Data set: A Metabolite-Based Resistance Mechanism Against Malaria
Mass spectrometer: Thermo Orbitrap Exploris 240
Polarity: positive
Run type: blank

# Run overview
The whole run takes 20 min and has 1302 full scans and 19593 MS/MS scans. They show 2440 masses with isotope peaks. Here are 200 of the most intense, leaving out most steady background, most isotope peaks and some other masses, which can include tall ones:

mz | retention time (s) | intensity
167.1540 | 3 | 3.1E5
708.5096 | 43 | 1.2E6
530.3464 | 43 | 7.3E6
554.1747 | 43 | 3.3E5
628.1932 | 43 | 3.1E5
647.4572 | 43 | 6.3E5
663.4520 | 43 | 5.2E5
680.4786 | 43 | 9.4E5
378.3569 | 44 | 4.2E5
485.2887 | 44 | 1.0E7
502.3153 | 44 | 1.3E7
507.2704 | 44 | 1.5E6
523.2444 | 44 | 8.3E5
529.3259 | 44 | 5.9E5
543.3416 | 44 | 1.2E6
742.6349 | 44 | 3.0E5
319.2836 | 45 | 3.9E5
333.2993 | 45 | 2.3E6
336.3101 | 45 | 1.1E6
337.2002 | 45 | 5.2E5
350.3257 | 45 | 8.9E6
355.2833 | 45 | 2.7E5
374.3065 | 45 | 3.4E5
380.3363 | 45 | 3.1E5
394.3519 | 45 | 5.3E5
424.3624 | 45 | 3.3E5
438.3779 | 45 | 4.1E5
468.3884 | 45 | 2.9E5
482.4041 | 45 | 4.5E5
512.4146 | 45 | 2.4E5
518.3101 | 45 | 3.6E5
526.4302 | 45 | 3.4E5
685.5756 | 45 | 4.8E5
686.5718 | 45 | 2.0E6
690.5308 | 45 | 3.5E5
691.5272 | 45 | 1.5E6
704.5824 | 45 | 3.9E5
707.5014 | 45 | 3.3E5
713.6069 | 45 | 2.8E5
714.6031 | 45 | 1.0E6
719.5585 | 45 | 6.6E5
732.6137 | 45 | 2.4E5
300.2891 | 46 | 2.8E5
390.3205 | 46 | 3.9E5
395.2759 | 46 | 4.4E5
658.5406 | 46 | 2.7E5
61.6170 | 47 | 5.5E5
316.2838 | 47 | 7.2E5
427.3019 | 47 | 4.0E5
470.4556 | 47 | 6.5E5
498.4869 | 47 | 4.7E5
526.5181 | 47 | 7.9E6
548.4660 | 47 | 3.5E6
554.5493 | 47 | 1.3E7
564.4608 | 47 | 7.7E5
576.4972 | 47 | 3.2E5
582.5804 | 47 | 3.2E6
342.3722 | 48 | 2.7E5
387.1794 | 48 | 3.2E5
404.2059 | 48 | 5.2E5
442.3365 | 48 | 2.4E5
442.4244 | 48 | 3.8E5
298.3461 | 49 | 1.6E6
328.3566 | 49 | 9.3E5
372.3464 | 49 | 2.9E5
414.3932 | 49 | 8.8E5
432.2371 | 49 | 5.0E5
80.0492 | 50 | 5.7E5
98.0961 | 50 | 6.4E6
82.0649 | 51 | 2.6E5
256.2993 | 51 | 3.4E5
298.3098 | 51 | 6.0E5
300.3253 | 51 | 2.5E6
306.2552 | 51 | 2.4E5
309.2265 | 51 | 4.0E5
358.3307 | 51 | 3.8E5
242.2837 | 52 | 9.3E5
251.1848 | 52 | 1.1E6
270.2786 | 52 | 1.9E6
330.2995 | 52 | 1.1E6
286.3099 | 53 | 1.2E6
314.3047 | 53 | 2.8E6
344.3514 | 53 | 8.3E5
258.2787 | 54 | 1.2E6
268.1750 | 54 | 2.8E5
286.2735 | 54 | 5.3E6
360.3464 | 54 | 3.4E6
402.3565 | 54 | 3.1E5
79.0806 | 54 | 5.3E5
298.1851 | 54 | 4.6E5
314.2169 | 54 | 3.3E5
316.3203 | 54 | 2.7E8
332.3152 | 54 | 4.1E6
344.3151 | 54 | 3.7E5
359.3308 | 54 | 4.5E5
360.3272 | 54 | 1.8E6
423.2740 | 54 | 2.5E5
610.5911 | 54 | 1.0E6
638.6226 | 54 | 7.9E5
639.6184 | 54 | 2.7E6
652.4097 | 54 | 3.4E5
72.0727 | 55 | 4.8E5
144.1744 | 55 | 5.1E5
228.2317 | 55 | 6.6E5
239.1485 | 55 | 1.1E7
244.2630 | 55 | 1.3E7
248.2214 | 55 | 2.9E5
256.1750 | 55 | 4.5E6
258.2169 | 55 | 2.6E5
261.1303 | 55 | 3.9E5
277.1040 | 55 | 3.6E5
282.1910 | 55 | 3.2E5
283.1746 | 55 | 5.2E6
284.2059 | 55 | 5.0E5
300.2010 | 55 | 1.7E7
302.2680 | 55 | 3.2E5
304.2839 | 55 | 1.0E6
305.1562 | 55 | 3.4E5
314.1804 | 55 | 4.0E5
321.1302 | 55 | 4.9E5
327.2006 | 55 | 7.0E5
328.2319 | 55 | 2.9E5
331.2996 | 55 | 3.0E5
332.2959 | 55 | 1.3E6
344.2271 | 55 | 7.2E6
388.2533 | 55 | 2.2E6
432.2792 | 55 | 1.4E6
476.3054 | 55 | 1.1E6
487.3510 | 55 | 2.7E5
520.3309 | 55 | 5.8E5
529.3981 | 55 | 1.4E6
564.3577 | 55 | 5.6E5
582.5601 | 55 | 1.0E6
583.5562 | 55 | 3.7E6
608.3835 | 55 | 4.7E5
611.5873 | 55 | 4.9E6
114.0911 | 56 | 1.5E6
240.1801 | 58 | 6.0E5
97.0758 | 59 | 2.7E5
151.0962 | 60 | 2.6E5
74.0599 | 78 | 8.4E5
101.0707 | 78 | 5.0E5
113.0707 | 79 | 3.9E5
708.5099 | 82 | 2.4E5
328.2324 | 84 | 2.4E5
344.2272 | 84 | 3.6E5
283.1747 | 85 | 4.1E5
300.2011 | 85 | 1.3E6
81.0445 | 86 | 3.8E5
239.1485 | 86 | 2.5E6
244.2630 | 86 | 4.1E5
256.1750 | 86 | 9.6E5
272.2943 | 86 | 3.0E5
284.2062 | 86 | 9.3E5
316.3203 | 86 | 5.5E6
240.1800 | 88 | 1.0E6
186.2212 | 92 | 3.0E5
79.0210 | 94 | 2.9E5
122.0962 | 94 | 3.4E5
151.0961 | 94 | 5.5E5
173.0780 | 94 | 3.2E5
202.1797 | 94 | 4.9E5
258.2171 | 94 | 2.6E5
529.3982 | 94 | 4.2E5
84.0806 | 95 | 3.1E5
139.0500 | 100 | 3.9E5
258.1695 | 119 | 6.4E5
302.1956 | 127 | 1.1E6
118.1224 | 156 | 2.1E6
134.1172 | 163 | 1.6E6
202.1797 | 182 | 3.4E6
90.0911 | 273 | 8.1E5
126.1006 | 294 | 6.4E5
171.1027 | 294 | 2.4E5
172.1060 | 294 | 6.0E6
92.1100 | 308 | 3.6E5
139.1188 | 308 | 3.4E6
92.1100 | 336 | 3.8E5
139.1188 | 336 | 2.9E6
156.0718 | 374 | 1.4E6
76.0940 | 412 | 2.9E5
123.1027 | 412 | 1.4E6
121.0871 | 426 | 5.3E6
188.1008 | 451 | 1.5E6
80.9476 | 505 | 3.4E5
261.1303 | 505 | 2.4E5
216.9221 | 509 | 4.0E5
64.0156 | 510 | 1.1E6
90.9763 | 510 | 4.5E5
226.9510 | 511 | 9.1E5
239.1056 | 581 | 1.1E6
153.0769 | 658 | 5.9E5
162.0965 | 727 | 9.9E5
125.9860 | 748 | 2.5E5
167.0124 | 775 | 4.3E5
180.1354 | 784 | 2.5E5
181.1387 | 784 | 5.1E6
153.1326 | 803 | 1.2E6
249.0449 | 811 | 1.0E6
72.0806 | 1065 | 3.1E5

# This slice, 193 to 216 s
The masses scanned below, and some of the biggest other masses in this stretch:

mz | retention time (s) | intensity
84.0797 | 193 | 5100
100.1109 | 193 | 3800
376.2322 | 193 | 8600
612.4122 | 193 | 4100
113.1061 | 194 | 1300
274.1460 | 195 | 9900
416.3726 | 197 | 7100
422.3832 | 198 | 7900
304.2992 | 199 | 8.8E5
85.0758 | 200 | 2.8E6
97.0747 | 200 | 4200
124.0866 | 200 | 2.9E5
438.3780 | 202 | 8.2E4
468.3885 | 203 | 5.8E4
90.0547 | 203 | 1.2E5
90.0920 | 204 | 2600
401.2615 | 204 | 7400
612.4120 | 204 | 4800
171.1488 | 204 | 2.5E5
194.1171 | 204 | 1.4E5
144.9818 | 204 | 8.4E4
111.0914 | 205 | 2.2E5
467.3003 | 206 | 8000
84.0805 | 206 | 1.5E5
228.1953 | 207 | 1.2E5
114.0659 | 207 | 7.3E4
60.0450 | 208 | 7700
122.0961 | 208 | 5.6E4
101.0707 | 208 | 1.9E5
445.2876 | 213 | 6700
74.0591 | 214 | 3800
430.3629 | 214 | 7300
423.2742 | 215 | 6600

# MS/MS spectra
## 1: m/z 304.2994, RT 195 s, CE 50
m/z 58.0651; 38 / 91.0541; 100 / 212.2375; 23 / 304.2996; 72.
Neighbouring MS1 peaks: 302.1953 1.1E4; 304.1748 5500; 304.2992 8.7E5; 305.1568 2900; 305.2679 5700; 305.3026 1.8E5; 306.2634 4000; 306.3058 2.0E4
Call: Composition C21H38N+; not identified further. Confidence 1.00. Likely class: Benzene and substituted derivatives.
Fragment ions:
304.2996 = precursor
212.2375 = C14H30N+ loss of C7H8
91.0541 = C7H7+
58.0651 = C3H8N+

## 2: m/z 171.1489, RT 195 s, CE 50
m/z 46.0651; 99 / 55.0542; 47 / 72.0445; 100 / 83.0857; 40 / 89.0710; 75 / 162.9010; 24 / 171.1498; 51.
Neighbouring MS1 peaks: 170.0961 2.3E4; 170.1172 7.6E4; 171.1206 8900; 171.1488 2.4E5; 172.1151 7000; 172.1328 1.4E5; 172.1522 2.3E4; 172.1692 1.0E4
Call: [M+H]+ of C9H18N2O: 3-Cyclohexyl-1,1-dimethylurea, CN(C)C(=O)NC1CCCCC1. Confidence 0.92.
Chance of each structure for C9H18N2O [M+H]+:
3-Cyclohexyl-1,1-dimethylurea, CN(C)C(=O)NC1CCCCC1 (92%)
something else (8%)
Fragment ions:
171.1498 = precursor
89.0710 = C3H9N2O+ loss of C6H10
83.0857 = C6H11+ loss of C3H8N2O
72.0445 = C3H6NO+ loss of C6H13N
55.0542 = C4H7+ loss of C5H12N2O
46.0651 = C2H8N+ loss of C7H11NO

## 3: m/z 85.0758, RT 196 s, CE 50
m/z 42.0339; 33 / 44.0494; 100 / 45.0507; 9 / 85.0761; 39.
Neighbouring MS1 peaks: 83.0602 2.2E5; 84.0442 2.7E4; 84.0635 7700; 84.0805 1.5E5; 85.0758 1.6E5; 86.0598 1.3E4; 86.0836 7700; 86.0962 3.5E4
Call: Composition C4H9N2+; not identified further. Confidence 0.98.
Fragment ions:
85.0761 = precursor
44.0494 = C2H6N+ loss of C2H3N
42.0339 = C2H4N+ loss of C2H5N

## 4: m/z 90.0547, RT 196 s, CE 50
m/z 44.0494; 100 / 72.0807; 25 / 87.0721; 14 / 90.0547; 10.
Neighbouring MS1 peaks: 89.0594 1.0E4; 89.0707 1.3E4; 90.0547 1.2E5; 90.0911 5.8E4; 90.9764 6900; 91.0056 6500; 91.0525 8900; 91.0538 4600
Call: Composition C3H8NO2+; not identified further. Confidence 0.99.
Chance of each structure for C3H7NO2 [M+H]+:
Alanine, CC(N)C(=O)O (9%)
Sarcosine, CNCC(=O)O (3%)
something else (88%)
Fragment ions:
90.0547 = precursor
44.0494 = C2H6N+ loss of CH2O2

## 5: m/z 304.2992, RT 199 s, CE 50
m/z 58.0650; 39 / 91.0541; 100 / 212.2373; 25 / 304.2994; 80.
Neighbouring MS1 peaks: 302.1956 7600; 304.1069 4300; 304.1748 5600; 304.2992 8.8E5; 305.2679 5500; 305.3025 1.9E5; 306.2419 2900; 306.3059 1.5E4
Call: Benzododecinium, CCCCCCCCCCCC[N+](C)(C)Cc1ccccc1 or a close isomer (C21H38N, [M]+). Confidence 0.97.
Fragment ions:
304.2994 = precursor
212.2373 = C14H30N+ loss of C7H8
91.0541 = C7H7+
58.0650 = C3H8N+

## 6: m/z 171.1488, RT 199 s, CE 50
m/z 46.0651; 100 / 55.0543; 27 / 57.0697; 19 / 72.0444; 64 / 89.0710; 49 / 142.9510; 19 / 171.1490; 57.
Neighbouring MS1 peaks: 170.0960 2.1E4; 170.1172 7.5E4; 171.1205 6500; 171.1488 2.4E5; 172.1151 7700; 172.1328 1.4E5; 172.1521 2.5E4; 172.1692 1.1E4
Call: [M+H]+ of C9H18N2O: 3-Cyclohexyl-1,1-dimethylurea, CN(C)C(=O)NC1CCCCC1. Confidence 0.90.
Chance of each structure for C9H18N2O [M+H]+:
3-Cyclohexyl-1,1-dimethylurea, CN(C)C(=O)NC1CCCCC1 (90%)
something else (10%)
Fragment ions:
171.1490 = precursor
89.0710 = C3H9N2O+ loss of C6H10
72.0444 = C3H6NO+ loss of C6H13N
57.0697 = C4H9+ loss of C5H10N2O
55.0543 = C4H7+ loss of C5H12N2O
46.0651 = C2H8N+ loss of C7H11NO

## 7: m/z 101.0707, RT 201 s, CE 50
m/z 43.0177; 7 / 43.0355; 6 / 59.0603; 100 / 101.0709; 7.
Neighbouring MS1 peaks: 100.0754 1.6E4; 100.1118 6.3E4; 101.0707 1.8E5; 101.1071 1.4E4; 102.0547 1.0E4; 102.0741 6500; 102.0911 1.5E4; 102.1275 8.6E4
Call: Composition C4H9N2O+; not identified further. Confidence 0.97.
Fragment ions:
101.0709 = precursor
59.0603 = C2H7N2+ loss of C2H2O
43.0177 = C2H3O+ loss of C2H6N2

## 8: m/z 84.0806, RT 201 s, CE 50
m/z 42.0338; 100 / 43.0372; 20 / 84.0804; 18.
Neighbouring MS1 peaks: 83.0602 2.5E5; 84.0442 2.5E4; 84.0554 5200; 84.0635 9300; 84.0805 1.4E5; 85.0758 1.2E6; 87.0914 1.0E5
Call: Composition C5H10N+; not identified further. May be an in-source fragment. Confidence 0.98.
Fragment ions:
84.0804 = precursor
42.0338 = C2H4N+ loss of C3H6

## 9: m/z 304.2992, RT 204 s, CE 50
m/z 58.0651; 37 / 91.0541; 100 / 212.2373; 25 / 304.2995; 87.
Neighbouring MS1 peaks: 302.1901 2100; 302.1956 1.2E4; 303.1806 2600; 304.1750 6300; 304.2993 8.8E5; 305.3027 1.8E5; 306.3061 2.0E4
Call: Benzododecinium, CCCCCCCCCCCC[N+](C)(C)Cc1ccccc1 or a close isomer (C21H38N, [M]+). Confidence 0.97.
Fragment ions:
304.2995 = precursor
212.2373 = C14H30N+ loss of C7H8
91.0541 = C7H7+
58.0651 = C3H8N+

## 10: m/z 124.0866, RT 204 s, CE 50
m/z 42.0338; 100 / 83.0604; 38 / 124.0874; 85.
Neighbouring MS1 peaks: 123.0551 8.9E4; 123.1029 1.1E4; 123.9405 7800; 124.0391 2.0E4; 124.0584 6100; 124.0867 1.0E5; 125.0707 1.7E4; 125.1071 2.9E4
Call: Composition C6H10N3+; not identified further. Confidence 0.98.
Fragment ions:
124.0874 = precursor
83.0604 = C4H7N2+ loss of C2H3N
42.0338 = C2H4N+ loss of C4H6N2

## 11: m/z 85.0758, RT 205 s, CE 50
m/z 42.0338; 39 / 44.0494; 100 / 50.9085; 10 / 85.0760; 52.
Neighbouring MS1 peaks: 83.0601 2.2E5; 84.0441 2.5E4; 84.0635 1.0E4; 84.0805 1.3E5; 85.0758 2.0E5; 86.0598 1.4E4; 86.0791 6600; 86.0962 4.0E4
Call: Composition C4H9N2+; not identified further. Confidence 0.94.
Fragment ions:
85.0760 = precursor
44.0494 = C2H6N+ loss of C2H3N
42.0338 = C2H4N+ loss of C2H5N

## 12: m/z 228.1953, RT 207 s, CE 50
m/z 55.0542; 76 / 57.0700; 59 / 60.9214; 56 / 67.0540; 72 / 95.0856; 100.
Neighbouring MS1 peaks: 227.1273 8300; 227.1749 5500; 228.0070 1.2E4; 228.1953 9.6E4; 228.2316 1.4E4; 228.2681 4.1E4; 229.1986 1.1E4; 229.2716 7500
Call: Composition C13H26NO2+; not identified further. Confidence 0.99.
Fragment ions:
95.0856 = C7H11+ loss of C6H15NO2
67.0540 = C5H7+ loss of C8H19NO2
57.0700 = C4H9+ loss of C9H17NO2
55.0542 = C4H7+ loss of C9H19NO2

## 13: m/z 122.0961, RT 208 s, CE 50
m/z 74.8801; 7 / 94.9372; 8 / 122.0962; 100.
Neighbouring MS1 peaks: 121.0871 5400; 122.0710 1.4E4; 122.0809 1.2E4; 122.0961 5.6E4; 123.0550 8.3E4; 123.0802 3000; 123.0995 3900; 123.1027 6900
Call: Tentative composition C8H12N+. This scan alone may not settle the call.

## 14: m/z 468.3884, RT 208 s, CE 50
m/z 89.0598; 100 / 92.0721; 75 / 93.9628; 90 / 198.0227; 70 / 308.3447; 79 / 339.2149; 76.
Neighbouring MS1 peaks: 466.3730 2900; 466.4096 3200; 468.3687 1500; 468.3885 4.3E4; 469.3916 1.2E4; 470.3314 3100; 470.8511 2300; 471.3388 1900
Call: Tentative composition C24H54NO7+. This scan alone may not settle the call. Some main peaks are unassigned, so the spectrum may be mixed.

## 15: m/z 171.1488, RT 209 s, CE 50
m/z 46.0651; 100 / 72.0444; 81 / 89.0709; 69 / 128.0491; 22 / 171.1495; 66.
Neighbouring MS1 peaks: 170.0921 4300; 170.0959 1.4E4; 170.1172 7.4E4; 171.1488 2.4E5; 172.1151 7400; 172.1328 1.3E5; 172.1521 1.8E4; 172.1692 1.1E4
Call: Likely formula C9H18N2O ([M+H]+, ion C9H19N2O+). Confidence 0.84. Likely class: Organic carbonic acids and derivatives.
Chance of each structure for C9H18N2O [M+H]+:
1-Cyclohexyl-3-ethylurea, CCNC(=O)NC1CCCCC1 (5%)
3-Cyclohexyl-1,1-dimethylurea, CN(C)C(=O)NC1CCCCC1 (5%)
something else (90%)
Fragment ions:
171.1495 = precursor
89.0709 = C3H9N2O+ loss of C6H10
72.0444 = C3H6NO+ loss of C6H13N
46.0651 = C2H8N+ loss of C7H11NO

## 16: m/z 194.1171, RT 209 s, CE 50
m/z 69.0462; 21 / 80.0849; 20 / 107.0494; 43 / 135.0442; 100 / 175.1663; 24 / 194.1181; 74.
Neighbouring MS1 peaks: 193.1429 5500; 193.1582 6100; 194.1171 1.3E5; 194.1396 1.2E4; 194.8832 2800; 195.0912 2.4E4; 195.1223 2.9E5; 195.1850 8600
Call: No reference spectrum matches. Formula: undetermined. Precursor loses C3H9N to 135.0442.

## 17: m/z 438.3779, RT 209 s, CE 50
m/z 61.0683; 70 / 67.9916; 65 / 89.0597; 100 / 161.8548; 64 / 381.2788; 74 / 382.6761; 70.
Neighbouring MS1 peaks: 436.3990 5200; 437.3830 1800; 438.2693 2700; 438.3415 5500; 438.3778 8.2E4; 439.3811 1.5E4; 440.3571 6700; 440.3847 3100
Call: Tentative composition C23H52NO6+. This scan alone may not settle the call. Some main peaks are unassigned, so the spectrum may be mixed.

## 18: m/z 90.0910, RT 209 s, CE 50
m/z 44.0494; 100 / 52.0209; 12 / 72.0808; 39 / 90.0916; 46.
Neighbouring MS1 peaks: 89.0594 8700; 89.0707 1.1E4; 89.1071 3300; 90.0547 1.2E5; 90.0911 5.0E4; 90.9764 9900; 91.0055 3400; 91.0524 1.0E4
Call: Likely formula C4H11NO ([M+H]+, ion C4H12NO+). Confidence 0.74. The spectrum may be mixed.
Chance of each structure for C4H11NO [M+H]+:
Dimethylethanolamine, CN(C)CCO (30%)
2-(ethylamino)ethanol, CCNCCO (4%)
something else (66%)
Fragment ions:
90.0916 = precursor
72.0808 = C4H10N+ loss of H2O
44.0494 = C2H6N+ loss of C2H6O

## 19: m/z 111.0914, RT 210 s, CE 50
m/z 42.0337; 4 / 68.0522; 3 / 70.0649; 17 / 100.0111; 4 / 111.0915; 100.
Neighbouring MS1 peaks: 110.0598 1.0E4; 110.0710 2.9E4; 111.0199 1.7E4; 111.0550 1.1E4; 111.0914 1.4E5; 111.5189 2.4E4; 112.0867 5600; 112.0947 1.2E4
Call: Composition C6H11N2+; not identified further. Confidence 0.99.
Fragment ions:
111.0915 = precursor
70.0649 = C4H8N+ loss of C2H3N
42.0337 = C2H4N+ loss of C4H7N

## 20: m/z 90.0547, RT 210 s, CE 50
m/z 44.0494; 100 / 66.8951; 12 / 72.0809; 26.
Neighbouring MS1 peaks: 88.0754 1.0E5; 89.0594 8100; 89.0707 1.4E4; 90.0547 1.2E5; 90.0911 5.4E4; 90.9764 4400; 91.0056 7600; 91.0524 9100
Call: Composition C3H8NO2+; not identified further. Confidence 0.97.
Fragment ions:
44.0494 = C2H6N+ loss of CH2O2

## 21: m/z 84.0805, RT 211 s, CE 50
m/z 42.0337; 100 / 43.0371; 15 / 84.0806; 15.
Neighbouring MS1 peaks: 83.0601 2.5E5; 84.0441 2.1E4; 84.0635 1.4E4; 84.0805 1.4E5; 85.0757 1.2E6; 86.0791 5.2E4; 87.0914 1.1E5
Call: Composition C5H10N+; not identified further. May be an in-source fragment. Confidence 0.98.
Fragment ions:
84.0806 = precursor
42.0337 = C2H4N+ loss of C3H6

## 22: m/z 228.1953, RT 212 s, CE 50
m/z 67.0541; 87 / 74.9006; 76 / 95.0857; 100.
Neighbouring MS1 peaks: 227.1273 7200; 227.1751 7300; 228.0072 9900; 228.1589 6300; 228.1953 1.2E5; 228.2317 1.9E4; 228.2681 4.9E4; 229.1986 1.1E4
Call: Composition C13H26NO2+; not identified further. Confidence 0.92.
Fragment ions:
95.0857 = C7H11+ loss of C6H15NO2
67.0541 = C5H7+ loss of C8H19NO2

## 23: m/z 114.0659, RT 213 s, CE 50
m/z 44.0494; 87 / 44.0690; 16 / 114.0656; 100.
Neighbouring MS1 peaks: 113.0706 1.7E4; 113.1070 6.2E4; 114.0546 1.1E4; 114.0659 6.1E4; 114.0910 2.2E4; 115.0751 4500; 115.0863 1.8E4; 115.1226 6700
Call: Tentative composition C4H8N3O+. Confidence 0.80.
Chance of each structure for C4H7N3O [M+H]+:
Creatinine, CN1CC(=O)NC1=N (15%)
something else (85%)
Fragment ions:
114.0656 = precursor
44.0494 = C2H6N+ loss of C2H2N2O

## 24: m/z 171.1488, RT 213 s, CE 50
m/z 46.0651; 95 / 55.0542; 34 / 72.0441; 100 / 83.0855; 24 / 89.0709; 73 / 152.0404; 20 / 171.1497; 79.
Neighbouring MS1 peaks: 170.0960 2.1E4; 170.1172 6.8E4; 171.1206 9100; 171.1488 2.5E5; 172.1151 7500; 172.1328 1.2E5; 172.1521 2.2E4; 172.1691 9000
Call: [M+H]+ of C9H18N2O: 3-Cyclohexyl-1,1-dimethylurea, CN(C)C(=O)NC1CCCCC1. Confidence 0.92.
Chance of each structure for C9H18N2O [M+H]+:
3-Cyclohexyl-1,1-dimethylurea, CN(C)C(=O)NC1CCCCC1 (92%)
something else (8%)
Fragment ions:
171.1497 = precursor
89.0709 = C3H9N2O+ loss of C6H10
83.0855 = C6H11+ loss of C3H8N2O
72.0441 = C3H6NO+ loss of C6H13N
55.0542 = C4H7+ loss of C5H12N2O
46.0651 = C2H8N+ loss of C7H11NO

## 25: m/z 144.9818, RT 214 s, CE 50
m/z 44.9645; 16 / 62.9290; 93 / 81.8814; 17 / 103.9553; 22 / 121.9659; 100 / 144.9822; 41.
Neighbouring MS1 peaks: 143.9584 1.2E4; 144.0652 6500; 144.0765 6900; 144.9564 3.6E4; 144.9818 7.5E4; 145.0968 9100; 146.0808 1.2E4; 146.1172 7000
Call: Likely inorganic or metal-containing ion. Confidence 0.65.

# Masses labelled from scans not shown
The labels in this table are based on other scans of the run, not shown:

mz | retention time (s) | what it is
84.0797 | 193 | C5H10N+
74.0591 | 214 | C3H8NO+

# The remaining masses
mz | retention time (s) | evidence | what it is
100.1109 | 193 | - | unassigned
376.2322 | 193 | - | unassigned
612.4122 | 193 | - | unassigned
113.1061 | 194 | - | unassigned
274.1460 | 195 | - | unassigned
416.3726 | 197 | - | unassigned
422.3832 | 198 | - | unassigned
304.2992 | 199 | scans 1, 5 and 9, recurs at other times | Benzododecinium or an isomer, C21H38N [M]+, usually a lab contaminant (perhaps background, or a peak's tail)
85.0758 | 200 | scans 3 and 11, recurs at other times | C4H9N2+ (perhaps background, or a peak's tail)
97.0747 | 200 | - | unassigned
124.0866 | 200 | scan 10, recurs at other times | C6H10N3+ (perhaps background, or a peak's tail)
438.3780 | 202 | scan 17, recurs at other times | tentatively C23H52NO6+ (the spectrum may be mixed) (perhaps background, or a peak's tail)
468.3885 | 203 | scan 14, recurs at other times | tentatively C24H54NO7+ (the spectrum may be mixed) (perhaps background, or a peak's tail)
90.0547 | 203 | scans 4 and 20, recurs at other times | C3H8NO2+ (perhaps background, or a peak's tail)
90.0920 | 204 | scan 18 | probably C4H11NO [M+H]+ (the spectrum may be mixed)
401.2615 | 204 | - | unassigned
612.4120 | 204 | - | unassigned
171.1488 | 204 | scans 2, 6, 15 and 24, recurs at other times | 3-Cyclohexyl-1,1-dimethylurea, C9H18N2O [M+H]+ (perhaps background, or a peak's tail)
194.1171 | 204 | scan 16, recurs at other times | unassigned (perhaps background, or a peak's tail)
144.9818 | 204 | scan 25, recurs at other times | probably an inorganic or metal-containing ion (perhaps background, or a peak's tail)
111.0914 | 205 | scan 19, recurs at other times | C6H11N2+ (perhaps background, or a peak's tail)
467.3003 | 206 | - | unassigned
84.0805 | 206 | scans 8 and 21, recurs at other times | C5H10N+ (perhaps background, or a peak's tail)
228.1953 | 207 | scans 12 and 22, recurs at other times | C13H26NO2+ (perhaps background, or a peak's tail)
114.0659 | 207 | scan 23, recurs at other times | tentatively C4H8N3O+ (perhaps background, or a peak's tail)
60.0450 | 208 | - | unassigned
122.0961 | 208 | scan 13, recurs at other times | tentatively C8H12N+ (perhaps background, or a peak's tail)
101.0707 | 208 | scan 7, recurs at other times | C4H9N2O+ (perhaps background, or a peak's tail)
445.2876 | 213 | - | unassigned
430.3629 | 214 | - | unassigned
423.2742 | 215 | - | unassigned